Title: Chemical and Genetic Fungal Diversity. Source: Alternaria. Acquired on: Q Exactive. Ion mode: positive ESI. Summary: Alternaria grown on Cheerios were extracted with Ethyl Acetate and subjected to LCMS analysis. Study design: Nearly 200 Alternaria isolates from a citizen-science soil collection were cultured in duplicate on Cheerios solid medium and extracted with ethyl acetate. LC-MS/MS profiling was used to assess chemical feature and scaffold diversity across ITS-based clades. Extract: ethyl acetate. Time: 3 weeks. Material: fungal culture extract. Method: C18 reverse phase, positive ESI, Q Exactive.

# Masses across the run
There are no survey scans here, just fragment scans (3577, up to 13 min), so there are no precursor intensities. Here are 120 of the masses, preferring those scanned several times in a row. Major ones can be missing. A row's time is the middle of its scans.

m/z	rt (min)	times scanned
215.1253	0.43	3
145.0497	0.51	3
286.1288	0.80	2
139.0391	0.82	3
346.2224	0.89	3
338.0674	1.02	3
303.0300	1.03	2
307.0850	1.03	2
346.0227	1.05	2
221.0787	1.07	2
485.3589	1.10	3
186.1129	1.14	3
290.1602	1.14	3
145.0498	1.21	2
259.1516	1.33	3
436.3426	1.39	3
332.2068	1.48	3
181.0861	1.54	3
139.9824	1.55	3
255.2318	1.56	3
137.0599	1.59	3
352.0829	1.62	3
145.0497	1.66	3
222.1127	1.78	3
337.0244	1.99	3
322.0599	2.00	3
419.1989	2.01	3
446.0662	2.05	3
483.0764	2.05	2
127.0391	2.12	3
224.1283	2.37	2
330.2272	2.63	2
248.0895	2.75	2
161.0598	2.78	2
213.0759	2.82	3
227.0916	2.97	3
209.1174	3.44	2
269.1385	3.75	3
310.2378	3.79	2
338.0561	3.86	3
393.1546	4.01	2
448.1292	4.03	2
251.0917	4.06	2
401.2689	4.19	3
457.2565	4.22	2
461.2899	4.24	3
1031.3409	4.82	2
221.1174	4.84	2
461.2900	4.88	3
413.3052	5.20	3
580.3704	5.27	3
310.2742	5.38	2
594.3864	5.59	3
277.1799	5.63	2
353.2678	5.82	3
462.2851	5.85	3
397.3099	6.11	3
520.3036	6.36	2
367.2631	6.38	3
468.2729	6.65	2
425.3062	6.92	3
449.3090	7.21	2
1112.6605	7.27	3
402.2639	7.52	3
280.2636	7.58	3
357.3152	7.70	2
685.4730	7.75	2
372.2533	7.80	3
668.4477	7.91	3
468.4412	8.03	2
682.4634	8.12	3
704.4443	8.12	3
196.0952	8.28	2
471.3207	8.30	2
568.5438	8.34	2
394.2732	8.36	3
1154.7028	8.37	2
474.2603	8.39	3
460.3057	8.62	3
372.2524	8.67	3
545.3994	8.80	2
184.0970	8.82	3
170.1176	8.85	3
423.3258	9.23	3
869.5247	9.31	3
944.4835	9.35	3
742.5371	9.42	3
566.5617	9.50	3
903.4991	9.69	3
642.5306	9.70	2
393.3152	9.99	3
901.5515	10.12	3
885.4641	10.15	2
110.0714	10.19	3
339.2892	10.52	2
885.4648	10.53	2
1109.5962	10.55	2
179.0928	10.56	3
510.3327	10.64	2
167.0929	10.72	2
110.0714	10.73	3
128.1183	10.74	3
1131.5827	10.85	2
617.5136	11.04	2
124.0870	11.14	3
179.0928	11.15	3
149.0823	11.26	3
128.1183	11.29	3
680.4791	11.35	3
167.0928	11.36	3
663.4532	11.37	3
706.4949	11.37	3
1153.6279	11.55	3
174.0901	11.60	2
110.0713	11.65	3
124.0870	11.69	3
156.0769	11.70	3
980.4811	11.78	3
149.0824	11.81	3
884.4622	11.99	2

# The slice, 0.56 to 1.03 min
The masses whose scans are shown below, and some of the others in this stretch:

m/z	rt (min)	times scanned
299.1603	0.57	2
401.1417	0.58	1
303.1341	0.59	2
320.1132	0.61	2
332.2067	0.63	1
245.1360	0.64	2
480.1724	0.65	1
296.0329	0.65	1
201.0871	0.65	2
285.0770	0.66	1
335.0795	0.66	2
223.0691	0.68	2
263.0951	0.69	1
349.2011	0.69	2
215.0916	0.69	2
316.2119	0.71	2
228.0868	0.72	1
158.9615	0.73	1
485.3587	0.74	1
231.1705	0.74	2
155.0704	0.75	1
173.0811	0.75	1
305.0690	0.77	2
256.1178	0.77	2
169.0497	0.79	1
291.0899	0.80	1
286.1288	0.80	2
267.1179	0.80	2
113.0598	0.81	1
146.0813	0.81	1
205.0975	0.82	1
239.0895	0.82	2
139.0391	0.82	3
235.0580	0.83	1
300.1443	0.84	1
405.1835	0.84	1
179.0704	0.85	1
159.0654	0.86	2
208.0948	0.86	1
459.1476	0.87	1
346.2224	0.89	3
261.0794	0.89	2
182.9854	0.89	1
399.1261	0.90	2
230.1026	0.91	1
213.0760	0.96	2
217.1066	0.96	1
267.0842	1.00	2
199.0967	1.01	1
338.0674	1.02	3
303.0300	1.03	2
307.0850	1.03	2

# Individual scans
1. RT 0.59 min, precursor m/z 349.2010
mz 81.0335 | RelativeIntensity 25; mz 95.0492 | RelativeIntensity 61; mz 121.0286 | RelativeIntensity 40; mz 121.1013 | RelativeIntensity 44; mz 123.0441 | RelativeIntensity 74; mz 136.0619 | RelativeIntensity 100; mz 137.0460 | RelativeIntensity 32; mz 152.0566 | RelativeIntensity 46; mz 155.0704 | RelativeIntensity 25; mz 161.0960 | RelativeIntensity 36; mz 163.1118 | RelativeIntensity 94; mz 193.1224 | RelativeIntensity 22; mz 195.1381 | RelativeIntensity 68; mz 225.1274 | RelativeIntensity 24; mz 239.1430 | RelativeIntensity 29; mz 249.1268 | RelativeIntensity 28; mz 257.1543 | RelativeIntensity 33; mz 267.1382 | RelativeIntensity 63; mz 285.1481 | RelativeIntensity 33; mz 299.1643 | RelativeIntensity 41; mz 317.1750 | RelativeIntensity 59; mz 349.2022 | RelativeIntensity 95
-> C20H29O5+; most likely C20H28O5 as [M+H]+. No structure assigned. Confidence 0.88.
Fragment ions: 81.0335 C5H5O+; 95.0492 C6H7O+; 121.0286 C7H5O2+; 121.1013 C9H13+; 123.0441 C7H7O2+; 155.0704 C8H11O3+; 161.0960 C11H13O+; 163.1118 C11H15O+; 193.1224 C12H17O2+; 195.1381 C12H19O2+; 239.1430 C17H19O+; 249.1268 C18H17O+; 257.1543 C17H21O2+; 267.1382 C18H19O2+; 285.1481 C18H21O3+; 299.1643 C19H23O3+; 317.1750 C19H25O4+; 349.2022 C20H29O5+ (precursor)

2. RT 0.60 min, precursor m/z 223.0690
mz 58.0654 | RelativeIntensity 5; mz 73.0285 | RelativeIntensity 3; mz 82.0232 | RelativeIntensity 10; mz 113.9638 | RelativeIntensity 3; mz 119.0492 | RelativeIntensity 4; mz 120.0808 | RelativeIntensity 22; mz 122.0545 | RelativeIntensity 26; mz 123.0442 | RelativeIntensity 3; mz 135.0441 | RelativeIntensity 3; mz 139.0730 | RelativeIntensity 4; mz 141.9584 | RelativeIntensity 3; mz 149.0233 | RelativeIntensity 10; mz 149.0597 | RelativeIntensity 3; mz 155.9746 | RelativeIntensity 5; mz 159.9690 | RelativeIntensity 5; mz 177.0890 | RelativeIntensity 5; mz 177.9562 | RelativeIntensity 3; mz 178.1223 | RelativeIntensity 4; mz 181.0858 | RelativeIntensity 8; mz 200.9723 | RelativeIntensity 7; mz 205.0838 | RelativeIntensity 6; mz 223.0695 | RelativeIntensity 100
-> Composition C8H12N2NaO4+; not identified further. Another ion of the same compound would help confirm this.

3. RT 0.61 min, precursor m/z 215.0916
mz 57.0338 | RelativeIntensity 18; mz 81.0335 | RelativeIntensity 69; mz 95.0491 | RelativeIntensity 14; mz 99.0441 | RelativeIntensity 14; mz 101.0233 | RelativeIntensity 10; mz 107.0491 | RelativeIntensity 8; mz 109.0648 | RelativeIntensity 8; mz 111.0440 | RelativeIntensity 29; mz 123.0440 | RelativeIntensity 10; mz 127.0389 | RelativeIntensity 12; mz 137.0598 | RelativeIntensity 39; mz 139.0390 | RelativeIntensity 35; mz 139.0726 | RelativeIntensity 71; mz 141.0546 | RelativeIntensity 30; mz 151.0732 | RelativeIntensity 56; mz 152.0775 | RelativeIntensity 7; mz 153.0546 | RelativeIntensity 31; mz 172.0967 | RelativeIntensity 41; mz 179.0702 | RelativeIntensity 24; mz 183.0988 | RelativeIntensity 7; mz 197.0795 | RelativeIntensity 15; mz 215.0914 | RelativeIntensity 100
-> C10H15O5+; most likely C10H14O5 as [M+H]+. No structure assigned. Confidence 0.86.
Fragment ions: 57.0338 C3H5O+; 81.0335 C5H5O+; 95.0491 C6H7O+; 99.0441 C5H7O2+; 101.0233 C4H5O3+; 107.0491 C7H7O+; 109.0648 C7H9O+; 111.0440 C6H7O2+; 123.0440 C7H7O2+; 127.0389 C6H7O3+; 137.0598 C8H9O2+; 139.0390 C7H7O3+; 141.0546 C7H9O3+; 153.0546 C8H9O3+; 179.0702 C10H11O3+; 215.0914 C10H15O5+ (precursor)

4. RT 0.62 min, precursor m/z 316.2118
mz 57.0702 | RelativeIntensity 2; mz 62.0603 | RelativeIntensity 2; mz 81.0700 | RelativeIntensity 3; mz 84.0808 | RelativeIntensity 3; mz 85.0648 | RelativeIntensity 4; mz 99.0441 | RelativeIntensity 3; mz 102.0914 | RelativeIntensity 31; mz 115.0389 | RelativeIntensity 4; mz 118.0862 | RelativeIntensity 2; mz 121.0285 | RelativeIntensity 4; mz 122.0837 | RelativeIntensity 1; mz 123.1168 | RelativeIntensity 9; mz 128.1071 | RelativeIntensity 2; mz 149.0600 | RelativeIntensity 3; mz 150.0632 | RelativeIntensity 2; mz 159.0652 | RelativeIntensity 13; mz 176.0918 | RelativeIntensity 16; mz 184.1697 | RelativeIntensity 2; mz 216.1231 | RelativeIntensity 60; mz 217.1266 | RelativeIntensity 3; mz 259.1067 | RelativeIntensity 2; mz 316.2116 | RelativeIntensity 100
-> [M+H]+ of C16H29NO5; best candidate, uncertain: COC(=O)CCC(=O)OCCN1C(C)(C)CC(O)CC1(C)C. Confidence 0.63.
Possible structures for C16H29NO5 [M+H]+ (probability): COC(=O)CCC(=O)OCCN1C(C)(C)CC(O)CC1(C)C 0.63; C=C(CC(=O)OC)OOCCN1C(C)(C)CC(O)CC1(C)C 0.06; COC(=O)CCC(=O)OCCN1C(C)(C)CCC(O)C1(C)C 0.03; other 0.28
Fragment ions: 81.0700 C6H9+; 84.0808 C5H10N+; 85.0648 C5H9O+; 99.0441 C5H7O2+; 102.0914 C5H12NO+; 115.0389 C5H7O3+; 121.0285 C7H5O2+; 123.1168 C9H15+; 149.0600 C9H9O2+; 159.0652 C7H11O4+; 176.0918 C7H14NO4+; 216.1231 C10H18NO4+; 316.2116 C16H30NO5+ (precursor)

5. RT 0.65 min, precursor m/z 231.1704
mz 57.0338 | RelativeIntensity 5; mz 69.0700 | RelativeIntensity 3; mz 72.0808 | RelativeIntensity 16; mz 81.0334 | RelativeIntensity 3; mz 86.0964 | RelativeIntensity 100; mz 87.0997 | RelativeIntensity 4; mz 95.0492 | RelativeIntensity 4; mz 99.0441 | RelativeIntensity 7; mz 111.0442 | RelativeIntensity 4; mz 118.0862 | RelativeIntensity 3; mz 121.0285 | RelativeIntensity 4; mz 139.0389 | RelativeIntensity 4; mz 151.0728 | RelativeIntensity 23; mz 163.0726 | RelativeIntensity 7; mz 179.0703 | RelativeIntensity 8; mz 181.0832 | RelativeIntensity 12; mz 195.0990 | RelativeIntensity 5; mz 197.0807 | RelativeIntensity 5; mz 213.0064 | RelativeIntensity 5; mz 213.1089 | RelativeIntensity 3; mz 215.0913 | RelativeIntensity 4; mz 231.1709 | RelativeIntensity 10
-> C11H23N2O3+; most likely C11H22N2O3 as [M+H]+. No structure assigned. Confidence 0.95. Class: Carboxylic acids and derivatives.
Possible structures for C11H22N2O3 [M+H]+ (probability): H-Ile-Val-OH, CCC(C)C(N)C(=O)NC(C(=O)O)C(C)C 0.06; Leucylvaline, CC(C)CC(N)C(=O)NC(C(=O)O)C(C)C 0.04; other 0.90
Fragment ions: 57.0338 C3H5O+; 72.0808 C4H10N+; 86.0964 C5H12N+; 95.0492 C6H7O+; 99.0441 C5H7O2+; 231.1709 C11H23N2O3+ (precursor)

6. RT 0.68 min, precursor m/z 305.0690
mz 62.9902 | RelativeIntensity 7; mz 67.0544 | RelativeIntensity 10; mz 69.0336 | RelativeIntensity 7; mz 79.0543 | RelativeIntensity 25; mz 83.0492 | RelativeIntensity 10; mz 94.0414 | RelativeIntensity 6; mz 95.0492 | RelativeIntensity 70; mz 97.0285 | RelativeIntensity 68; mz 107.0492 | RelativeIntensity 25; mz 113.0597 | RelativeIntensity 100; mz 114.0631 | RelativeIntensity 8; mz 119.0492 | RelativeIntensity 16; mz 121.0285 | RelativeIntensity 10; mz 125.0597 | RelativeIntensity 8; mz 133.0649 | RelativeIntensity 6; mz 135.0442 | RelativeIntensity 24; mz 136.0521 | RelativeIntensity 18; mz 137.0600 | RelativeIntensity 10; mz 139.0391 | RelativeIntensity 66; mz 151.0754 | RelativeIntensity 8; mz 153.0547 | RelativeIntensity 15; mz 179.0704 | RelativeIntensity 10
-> Ion formula probably C12H17O7S+. Another ion of the same compound would help confirm this. Confidence 0.70.
Fragment ions: 62.9902 CH3OS+; 67.0544 C5H7+; 69.0336 C4H5O+; 79.0543 C6H7+; 83.0492 C5H7O+; 95.0492 C6H7O+; 97.0285 C5H5O2+; 107.0492 C7H7O+; 113.0597 C6H9O2+; 119.0492 C8H7O+; 121.0285 C7H5O2+; 125.0597 C7H9O2+; 133.0649 C9H9O+; 135.0442 C8H7O2+; 136.0521 C8H8O2+•; 137.0600 C8H9O2+; 139.0391 C7H7O3+; 151.0754 C9H11O2+; 153.0547 C8H9O3+; 179.0704 C10H11O3+

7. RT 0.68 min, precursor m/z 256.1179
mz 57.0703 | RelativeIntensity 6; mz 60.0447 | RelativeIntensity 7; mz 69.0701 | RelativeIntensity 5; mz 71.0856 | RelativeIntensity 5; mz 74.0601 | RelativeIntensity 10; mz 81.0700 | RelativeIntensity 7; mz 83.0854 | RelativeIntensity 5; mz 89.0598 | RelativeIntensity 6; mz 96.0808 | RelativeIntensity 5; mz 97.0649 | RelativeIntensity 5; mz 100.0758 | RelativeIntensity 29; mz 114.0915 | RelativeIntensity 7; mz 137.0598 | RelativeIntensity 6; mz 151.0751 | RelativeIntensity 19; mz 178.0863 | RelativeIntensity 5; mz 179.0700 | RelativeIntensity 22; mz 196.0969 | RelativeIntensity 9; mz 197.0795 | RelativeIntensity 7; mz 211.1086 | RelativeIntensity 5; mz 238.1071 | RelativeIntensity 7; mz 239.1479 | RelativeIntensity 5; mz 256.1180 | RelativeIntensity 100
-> Composition C12H18NO5+; not identified further. Confidence 0.99.
Possible structures for C12H17NO5 [M+H]+ (probability): Rubrobramide, CC(C)CC12NC(=O)C3(O)C(=O)CC(C)(OC13)O2 0.10; CCC(C)C12NC(=O)C3(O)C(=O)CC(C)(OC31)O2 0.03; other 0.87
Fragment ions: 57.0703 C4H9+; 60.0447 C2H6NO+; 69.0701 C5H9+; 71.0856 C5H11+; 74.0601 C3H8NO+; 81.0700 C6H9+; 83.0854 C6H11+; 89.0598 C4H9O2+; 96.0808 C6H10N+; 97.0649 C6H9O+; 100.0758 C5H10NO+; 114.0915 C6H12NO+; 137.0598 C8H9O2+; 151.0751 C9H11O2+; 178.0863 C10H12NO2+; 179.0700 C10H11O3+; 196.0969 C10H14NO3+; 238.1071 C12H16NO4+; 256.1180 C12H18NO5+ (precursor)

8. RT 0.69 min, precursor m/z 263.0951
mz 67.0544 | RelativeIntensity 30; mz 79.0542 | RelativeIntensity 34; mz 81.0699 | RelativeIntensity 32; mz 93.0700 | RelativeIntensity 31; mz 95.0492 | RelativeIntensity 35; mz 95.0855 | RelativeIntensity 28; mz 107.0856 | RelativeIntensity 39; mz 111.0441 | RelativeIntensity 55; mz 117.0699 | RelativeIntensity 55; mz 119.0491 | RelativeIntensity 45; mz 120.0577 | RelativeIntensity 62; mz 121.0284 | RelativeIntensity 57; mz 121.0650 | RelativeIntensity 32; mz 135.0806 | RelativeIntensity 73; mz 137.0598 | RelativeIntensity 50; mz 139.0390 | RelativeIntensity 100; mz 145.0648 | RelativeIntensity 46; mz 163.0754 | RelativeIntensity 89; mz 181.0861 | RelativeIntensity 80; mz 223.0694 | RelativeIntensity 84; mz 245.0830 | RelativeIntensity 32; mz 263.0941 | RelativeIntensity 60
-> Small ions: 135.0806 C9H11O+, 121.0650 C8H9O+, 117.0699 C9H9+, 111.0441 C6H7O2+, 107.0856 C8H11+, 95.0855 C7H11+, 95.0492 C6H7O+, 93.0700 C7H9+, 81.0699 C6H9+, 79.0542 C6H7+, 67.0544 C5H7+. Formula: undetermined. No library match.

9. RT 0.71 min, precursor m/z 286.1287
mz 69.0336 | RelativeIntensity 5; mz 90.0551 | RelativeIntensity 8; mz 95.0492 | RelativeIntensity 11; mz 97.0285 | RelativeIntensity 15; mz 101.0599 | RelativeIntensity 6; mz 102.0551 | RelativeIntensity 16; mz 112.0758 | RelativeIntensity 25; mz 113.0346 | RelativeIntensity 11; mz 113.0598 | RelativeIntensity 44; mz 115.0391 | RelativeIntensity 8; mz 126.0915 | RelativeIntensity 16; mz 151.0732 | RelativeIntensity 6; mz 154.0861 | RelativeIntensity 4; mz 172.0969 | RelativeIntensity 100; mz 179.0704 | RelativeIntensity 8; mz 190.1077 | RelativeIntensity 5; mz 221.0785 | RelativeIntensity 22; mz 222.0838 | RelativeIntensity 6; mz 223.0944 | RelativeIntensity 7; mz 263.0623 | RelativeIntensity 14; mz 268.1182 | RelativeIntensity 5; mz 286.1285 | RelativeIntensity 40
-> C13H20NO6+; most likely C13H19NO6 as [M+H]+. No structure assigned. Confidence 0.86. Class: Carboxylic acids and derivatives. This scan alone may not settle the call.
Fragment ions: 69.0336 C4H5O+; 90.0551 C3H8NO2+; 95.0492 C6H7O+; 97.0285 C5H5O2+; 101.0599 C5H9O2+; 102.0551 C4H8NO2+; 112.0758 C6H10NO+; 113.0598 C6H9O2+; 115.0391 C5H7O3+; 126.0915 C7H12NO+; 154.0861 C8H12NO2+; 172.0969 C8H14NO3+; 179.0704 C10H11O3+; 190.1077 C8H16NO4+; 268.1182 C13H18NO5+; 286.1285 C13H20NO6+ (precursor)

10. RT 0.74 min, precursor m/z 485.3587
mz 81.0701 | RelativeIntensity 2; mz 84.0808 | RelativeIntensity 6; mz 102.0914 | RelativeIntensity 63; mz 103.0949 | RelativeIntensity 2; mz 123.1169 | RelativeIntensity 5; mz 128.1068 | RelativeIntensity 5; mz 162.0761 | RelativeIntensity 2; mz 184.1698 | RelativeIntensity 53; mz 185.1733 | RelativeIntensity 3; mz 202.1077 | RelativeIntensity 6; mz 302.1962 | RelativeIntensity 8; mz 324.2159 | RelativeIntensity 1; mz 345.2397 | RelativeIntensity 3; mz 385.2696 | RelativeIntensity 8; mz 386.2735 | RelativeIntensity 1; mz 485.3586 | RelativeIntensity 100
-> C26H49N2O6+; most likely C26H48N2O6 as [M+H]+. No structure assigned. Confidence 0.98.
Possible structures for C26H48N2O6 [M+H]+ (probability): CC1(C)CC(OC(=O)CCC(=O)OC2CC(C)(C)N(CCO)C(C)(C)C2)CC(C)(C)N1CCO 0.49; CCON1C(C)(C)CC(OC(=O)CCC(=O)OC2CC(C)(C)N(OCC)C(C)(C)C2)CC1(C)C 0.05; other 0.46
Fragment ions: 84.0808 C5H10N+; 102.0914 C5H12NO+; 123.1169 C9H15+; 128.1068 C7H14NO+; 184.1698 C11H22NO+; 202.1077 C9H16NO4+; 302.1962 C15H28NO5+; 345.2397 C17H33N2O5+; 385.2696 C20H37N2O5+; 485.3586 C26H49N2O6+ (precursor)

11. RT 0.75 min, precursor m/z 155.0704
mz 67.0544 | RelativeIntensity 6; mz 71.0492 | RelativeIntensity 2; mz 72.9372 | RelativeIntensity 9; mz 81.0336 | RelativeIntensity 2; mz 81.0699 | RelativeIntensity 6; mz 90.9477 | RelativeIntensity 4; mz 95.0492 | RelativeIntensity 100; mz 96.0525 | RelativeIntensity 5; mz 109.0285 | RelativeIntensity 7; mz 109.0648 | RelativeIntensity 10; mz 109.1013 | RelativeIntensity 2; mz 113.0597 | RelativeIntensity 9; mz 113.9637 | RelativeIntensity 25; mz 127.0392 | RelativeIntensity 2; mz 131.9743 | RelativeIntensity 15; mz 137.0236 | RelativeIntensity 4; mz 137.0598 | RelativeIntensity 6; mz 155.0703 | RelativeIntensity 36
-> Composition C8H11O3+; not identified further. Confidence 0.99.
Fragment ions: 67.0544 C5H7+; 81.0699 C6H9+; 95.0492 C6H7O+; 109.0285 C6H5O2+; 109.0648 C7H9O+; 113.0597 C6H9O2+; 137.0598 C8H9O2+; 155.0703 C8H11O3+ (precursor)

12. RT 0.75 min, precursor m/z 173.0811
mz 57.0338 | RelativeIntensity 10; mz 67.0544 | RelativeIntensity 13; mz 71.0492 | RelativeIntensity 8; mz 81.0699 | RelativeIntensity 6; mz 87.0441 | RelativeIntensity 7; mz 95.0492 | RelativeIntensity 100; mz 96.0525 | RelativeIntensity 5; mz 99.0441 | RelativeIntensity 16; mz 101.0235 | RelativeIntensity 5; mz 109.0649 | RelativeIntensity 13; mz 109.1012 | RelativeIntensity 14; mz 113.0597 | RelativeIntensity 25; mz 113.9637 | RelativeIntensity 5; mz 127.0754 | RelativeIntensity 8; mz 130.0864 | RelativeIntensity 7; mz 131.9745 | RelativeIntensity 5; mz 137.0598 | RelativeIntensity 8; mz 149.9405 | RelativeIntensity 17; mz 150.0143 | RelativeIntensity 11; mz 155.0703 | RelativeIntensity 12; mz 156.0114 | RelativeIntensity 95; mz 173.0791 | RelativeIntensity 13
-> Composition C8H13O4+; not identified further. Confidence 1.00.
Fragment ions: 57.0338 C3H5O+; 67.0544 C5H7+; 71.0492 C4H7O+; 81.0699 C6H9+; 87.0441 C4H7O2+; 95.0492 C6H7O+; 99.0441 C5H7O2+; 101.0235 C4H5O3+; 109.0649 C7H9O+; 113.0597 C6H9O2+; 127.0754 C7H11O2+; 137.0598 C8H9O2+; 155.0703 C8H11O3+; 173.0791 C8H13O4+ (precursor)

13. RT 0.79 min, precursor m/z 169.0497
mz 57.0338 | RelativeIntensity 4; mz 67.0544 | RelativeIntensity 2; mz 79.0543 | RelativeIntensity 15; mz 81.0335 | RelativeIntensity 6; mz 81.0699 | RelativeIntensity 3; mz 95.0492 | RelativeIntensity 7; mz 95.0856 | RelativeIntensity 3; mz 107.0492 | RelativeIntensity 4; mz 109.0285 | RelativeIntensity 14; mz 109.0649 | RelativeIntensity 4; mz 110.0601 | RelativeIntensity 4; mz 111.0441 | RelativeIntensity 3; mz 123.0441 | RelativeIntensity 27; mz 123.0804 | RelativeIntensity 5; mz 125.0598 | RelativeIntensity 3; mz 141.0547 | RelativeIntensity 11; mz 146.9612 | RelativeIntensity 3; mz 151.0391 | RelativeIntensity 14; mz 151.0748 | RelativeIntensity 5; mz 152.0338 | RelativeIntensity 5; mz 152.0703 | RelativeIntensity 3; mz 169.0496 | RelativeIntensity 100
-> C8H9O4+; most likely C8H8O4 as [M+H]+. No structure assigned. Confidence 0.80.
Possible structures for C8H8O4 [M+H]+ (probability): Norcantharidin, O=C1OC(=O)C2C3CCC(O3)C12 0.09; 5,7,9-trioxatricyclo[6.3.0.02,6]undec-10-en-4-one, O=C1CC2C(O1)OC1OC=CC12 0.04; other 0.87
Fragment ions: 57.0338 C3H5O+; 67.0544 C5H7+; 79.0543 C6H7+; 81.0335 C5H5O+; 81.0699 C6H9+; 95.0492 C6H7O+; 107.0492 C7H7O+; 109.0285 C6H5O2+; 111.0441 C6H7O2+; 123.0441 C7H7O2+; 125.0598 C7H9O2+; 141.0547 C7H9O3+; 151.0391 C8H7O3+; 169.0496 C8H9O4+ (precursor)

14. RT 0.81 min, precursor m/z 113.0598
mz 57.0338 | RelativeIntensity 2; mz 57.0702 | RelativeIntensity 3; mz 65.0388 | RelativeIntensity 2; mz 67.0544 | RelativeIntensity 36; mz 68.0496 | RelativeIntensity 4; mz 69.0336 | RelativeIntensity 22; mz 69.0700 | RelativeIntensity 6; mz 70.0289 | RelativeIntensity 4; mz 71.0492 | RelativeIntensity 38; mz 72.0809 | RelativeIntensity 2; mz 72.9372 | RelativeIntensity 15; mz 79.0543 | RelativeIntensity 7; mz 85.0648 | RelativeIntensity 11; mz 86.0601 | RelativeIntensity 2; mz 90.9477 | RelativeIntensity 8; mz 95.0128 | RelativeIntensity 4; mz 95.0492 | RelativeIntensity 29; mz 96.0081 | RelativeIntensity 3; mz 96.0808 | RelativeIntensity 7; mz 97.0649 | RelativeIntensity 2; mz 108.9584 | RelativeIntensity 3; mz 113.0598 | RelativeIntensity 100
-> Composition C6H9O2+; not identified further. Confidence 1.00.
Possible structures for C6H10O3 [M+H-H2O]+ (probability): (Hydroxyethyl)methacrylate, C=C(C)C(=O)OCCO 0.14; other 0.86
Fragment ions: 57.0338 C3H5O+; 57.0702 C4H9+; 65.0388 C5H5+; 67.0544 C5H7+; 69.0336 C4H5O+; 69.0700 C5H9+; 71.0492 C4H7O+; 85.0648 C5H9O+; 95.0492 C6H7O+; 113.0598 C6H9O2+ (precursor)

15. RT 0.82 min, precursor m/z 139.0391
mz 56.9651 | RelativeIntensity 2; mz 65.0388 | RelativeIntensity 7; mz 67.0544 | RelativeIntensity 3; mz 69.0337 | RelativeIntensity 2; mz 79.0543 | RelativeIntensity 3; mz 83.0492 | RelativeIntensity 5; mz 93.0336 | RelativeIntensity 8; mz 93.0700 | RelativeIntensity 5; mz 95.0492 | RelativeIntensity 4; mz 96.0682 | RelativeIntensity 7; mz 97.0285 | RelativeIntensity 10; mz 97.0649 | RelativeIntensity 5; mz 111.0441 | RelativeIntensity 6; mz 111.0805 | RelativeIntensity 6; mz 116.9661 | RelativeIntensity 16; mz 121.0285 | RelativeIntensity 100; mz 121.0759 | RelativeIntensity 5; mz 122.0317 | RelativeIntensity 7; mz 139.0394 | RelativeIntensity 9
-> Composition C7H7O3+; not identified further. Confidence 1.00.
Fragment ions: 65.0388 C5H5+; 83.0492 C5H7O+; 93.0336 C6H5O+; 95.0492 C6H7O+; 97.0285 C5H5O2+; 111.0441 C6H7O2+; 121.0285 C7H5O2+; 139.0394 C7H7O3+ (precursor)

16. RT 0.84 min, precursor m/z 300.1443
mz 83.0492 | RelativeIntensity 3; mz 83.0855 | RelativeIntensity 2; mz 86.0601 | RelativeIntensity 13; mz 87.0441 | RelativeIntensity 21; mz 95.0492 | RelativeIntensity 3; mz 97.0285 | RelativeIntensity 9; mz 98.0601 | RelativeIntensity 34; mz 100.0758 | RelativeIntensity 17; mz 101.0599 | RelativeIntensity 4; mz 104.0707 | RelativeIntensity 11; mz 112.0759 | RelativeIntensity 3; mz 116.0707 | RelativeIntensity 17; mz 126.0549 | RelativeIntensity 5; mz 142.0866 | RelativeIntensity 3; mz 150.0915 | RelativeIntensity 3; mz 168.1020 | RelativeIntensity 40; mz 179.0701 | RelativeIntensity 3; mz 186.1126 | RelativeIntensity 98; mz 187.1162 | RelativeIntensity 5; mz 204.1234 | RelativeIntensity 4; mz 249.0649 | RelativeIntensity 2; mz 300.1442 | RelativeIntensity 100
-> Composition C14H22NO6+; not identified further. Confidence 0.93.
Fragment ions: 86.0601 C4H8NO+; 87.0441 C4H7O2+; 97.0285 C5H5O2+; 98.0601 C5H8NO+; 100.0758 C5H10NO+; 101.0599 C5H9O2+; 104.0707 C4H10NO2+; 116.0707 C5H10NO2+; 126.0549 C6H8NO2+; 168.1020 C9H14NO2+; 186.1126 C9H16NO3+; 204.1234 C9H18NO4+; 300.1442 C14H22NO6+ (precursor)

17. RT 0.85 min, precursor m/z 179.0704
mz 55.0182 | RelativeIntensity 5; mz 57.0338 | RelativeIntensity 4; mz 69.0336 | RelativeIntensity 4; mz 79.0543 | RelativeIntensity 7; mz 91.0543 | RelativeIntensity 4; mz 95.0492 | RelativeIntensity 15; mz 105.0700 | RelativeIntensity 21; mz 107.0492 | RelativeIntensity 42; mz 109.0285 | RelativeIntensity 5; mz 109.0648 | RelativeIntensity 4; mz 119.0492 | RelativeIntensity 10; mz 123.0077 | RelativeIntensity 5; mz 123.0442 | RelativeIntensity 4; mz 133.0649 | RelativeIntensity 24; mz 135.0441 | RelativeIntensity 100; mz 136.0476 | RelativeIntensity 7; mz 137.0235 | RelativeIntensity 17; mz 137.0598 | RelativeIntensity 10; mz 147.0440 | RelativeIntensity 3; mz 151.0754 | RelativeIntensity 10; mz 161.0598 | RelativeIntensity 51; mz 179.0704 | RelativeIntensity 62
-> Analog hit: Caffeic acid | O=C(O)C=Cc1ccc(O)c(O)c1 | [M+H-H2O]+ | delta +16.0313 | +CH4. That gives C10H11O3+. Treat the relationship as a lead only.
Fragment ions: 79.0543 C6H7+; 95.0492 C6H7O+; 105.0700 C8H9+; 107.0492 C7H7O+; 133.0649 C9H9O+; 135.0441 C8H7O2+; 151.0754 C9H11O2+; 161.0598 C10H9O2+; 179.0704 C10H11O3+ (precursor)

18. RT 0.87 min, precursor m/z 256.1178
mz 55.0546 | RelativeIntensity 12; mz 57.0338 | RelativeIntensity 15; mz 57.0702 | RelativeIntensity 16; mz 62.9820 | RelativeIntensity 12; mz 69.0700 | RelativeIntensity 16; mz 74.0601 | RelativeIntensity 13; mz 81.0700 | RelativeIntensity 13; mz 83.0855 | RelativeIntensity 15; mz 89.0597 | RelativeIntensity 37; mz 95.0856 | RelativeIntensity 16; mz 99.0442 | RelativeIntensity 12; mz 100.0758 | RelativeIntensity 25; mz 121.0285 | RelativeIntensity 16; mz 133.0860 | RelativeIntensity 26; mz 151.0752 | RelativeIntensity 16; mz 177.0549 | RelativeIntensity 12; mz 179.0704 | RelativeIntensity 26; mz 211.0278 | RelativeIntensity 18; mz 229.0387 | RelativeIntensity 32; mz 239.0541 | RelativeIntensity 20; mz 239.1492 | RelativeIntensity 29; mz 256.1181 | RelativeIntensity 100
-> Composition C12H18NO5+; not identified further. Confidence 0.98.
Fragment ions: 55.0546 C4H7+; 57.0338 C3H5O+; 57.0702 C4H9+; 69.0700 C5H9+; 81.0700 C6H9+; 83.0855 C6H11+; 89.0597 C4H9O2+; 95.0856 C7H11+; 99.0442 C5H7O2+; 121.0285 C7H5O2+; 133.0860 C6H13O3+; 151.0752 C9H11O2+; 177.0549 C10H9O3+; 179.0704 C10H11O3+; 256.1181 C12H18NO5+ (precursor)

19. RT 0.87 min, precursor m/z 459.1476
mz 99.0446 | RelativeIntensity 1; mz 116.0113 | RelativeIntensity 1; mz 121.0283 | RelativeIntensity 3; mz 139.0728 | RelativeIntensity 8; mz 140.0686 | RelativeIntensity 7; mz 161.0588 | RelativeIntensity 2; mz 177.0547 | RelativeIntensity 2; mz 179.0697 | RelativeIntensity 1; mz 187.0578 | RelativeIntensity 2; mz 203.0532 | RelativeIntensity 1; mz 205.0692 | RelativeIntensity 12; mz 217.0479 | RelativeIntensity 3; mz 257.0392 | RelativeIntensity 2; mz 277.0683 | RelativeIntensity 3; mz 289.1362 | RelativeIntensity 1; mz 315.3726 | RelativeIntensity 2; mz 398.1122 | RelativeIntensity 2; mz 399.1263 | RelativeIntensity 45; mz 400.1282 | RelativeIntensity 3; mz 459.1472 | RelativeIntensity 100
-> C18H28NaO12+; most likely C18H28O12 as [M+Na]+. No structure assigned. Confidence 0.96. Class: Prenol lipids.
Fragment ions: 121.0283 C7H5O2+; 139.0728 C6H12NaO2+; 187.0578 C6H12NaO5+; 205.0692 C6H14NaO6+; 217.0479 C10H10NaO4+; 277.0683 C12H14NaO6+; 399.1263 C16H24NaO10+; 459.1472 C18H28NaO12+ (precursor)

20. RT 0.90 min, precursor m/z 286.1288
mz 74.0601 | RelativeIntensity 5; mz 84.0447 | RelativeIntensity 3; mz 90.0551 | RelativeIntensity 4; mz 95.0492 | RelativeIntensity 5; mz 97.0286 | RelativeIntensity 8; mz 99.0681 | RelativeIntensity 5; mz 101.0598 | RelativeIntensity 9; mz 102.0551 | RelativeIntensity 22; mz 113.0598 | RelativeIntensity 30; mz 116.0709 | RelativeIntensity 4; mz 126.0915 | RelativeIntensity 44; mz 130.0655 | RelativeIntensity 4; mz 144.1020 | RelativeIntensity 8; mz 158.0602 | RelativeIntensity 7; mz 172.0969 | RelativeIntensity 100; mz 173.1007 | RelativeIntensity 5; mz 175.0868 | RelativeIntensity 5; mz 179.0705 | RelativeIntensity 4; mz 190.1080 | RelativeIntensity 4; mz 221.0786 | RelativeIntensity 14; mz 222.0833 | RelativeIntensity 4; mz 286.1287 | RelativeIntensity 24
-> C13H20NO6+; most likely C13H19NO6 as [M+H]+. No structure assigned. Confidence 0.93. Class: Carboxylic acids and derivatives.
Fragment ions: 74.0601 C3H8NO+; 95.0492 C6H7O+; 97.0286 C5H5O2+; 101.0598 C5H9O2+; 102.0551 C4H8NO2+; 113.0598 C6H9O2+; 116.0709 C5H10NO2+; 126.0915 C7H12NO+; 130.0655 C9H8N+; 144.1020 C7H14NO2+; 158.0602 C10H8NO+; 172.0969 C8H14NO3+; 179.0705 C10H11O3+; 286.1287 C13H20NO6+ (precursor)

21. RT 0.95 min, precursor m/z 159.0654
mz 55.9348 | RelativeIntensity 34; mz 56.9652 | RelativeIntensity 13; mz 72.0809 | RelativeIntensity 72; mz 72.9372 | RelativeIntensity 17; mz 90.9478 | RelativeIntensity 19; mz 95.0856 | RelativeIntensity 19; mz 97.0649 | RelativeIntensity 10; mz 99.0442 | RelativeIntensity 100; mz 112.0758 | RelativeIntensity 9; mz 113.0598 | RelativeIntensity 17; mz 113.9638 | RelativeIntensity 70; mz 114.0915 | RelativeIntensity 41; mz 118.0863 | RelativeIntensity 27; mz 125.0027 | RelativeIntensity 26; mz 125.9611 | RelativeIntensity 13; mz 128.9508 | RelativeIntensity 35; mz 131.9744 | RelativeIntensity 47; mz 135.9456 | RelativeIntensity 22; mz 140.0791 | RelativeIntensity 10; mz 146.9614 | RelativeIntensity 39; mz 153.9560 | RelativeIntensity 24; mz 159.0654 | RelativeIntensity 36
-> C7H11O4+; most likely C7H10O4 as [M+H]+. No structure assigned. Much of the strong signal is not assigned to this ion.

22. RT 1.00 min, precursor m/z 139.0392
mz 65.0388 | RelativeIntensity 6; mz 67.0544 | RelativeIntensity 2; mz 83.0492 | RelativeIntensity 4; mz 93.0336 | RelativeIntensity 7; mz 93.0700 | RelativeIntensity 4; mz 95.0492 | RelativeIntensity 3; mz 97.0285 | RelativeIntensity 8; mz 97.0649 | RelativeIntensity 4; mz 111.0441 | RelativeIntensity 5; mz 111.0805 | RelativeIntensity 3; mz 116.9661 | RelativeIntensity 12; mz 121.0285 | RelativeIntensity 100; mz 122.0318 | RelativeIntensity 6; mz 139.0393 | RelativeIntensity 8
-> Composition C7H7O3+; not identified further. Confidence 1.00.
Fragment ions: 65.0388 C5H5+; 83.0492 C5H7O+; 93.0336 C6H5O+; 97.0285 C5H5O2+; 111.0441 C6H7O2+; 121.0285 C7H5O2+; 139.0393 C7H7O3+ (precursor)

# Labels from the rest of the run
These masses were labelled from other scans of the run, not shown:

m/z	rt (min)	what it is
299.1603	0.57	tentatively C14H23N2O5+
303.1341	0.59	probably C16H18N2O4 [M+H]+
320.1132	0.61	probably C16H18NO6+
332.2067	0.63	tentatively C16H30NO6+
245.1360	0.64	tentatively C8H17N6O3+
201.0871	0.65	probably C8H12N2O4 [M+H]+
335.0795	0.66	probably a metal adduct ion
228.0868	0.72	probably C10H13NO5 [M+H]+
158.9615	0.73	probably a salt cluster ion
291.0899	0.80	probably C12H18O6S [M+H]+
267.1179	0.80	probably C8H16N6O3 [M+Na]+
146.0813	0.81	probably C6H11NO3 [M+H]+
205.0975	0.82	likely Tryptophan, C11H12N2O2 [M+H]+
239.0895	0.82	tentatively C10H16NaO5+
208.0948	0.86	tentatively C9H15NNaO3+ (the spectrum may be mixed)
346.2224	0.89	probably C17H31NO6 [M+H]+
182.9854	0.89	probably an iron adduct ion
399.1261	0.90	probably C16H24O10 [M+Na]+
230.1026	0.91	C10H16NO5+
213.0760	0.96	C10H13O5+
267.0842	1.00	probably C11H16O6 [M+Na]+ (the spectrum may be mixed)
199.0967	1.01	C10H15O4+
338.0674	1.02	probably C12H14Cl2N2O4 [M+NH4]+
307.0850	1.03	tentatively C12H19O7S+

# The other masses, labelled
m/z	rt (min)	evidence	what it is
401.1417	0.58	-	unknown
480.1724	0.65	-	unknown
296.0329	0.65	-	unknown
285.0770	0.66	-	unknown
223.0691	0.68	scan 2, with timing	probably [M+Na]+ of the molecule that gives 201.0871 (C8H12N2O4)
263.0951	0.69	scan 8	unknown
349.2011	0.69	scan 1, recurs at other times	probably C20H28O5 [M+H]+ (perhaps background, or a peak's tail)
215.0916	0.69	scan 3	probably C10H14O5 [M+H]+
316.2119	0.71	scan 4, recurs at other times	tentatively COC(=O)CCC(=O)OCCN1C(C)(C)CC(O)CC1(C)C, C16H29NO5 [M+H]+, usually a lab contaminant (perhaps background, or a peak's tail)
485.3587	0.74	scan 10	probably C26H48N2O6 [M+H]+
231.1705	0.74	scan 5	probably C11H22N2O3 [M+H]+
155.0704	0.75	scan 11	C8H11O3+
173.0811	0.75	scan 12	C8H13O4+
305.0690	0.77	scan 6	tentatively C12H17O7S+
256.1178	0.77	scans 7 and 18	C12H18NO5+
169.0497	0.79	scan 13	probably C8H8O4 [M+H]+
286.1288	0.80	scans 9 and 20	probably C13H19NO6 [M+H]+
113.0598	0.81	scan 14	C6H9O2+
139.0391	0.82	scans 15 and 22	C7H7O3+
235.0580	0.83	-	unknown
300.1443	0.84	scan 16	C14H22NO6+
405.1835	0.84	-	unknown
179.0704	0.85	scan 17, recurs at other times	C10H11O3+ (perhaps background, or a peak's tail)
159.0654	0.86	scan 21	probably C7H10O4 [M+H]+ (the spectrum may be mixed)
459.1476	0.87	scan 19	probably C18H28O12 [M+Na]+
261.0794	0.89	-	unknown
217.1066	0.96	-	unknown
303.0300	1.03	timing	probably [M+H-H2O]+ of the molecule that gives 338.0674 (C12H14Cl2N2O4)

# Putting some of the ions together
- At 0.65 min, 2 masses probably come from one molecule, C8H12N2O4: 201.0871 [M+H]+ and 223.0691 [M+Na]+.
- At 1.02 min, 2 masses probably come from one molecule, C12H14Cl2N2O4: 338.0674 [M+NH4]+ and 303.0300 [M+H-H2O]+.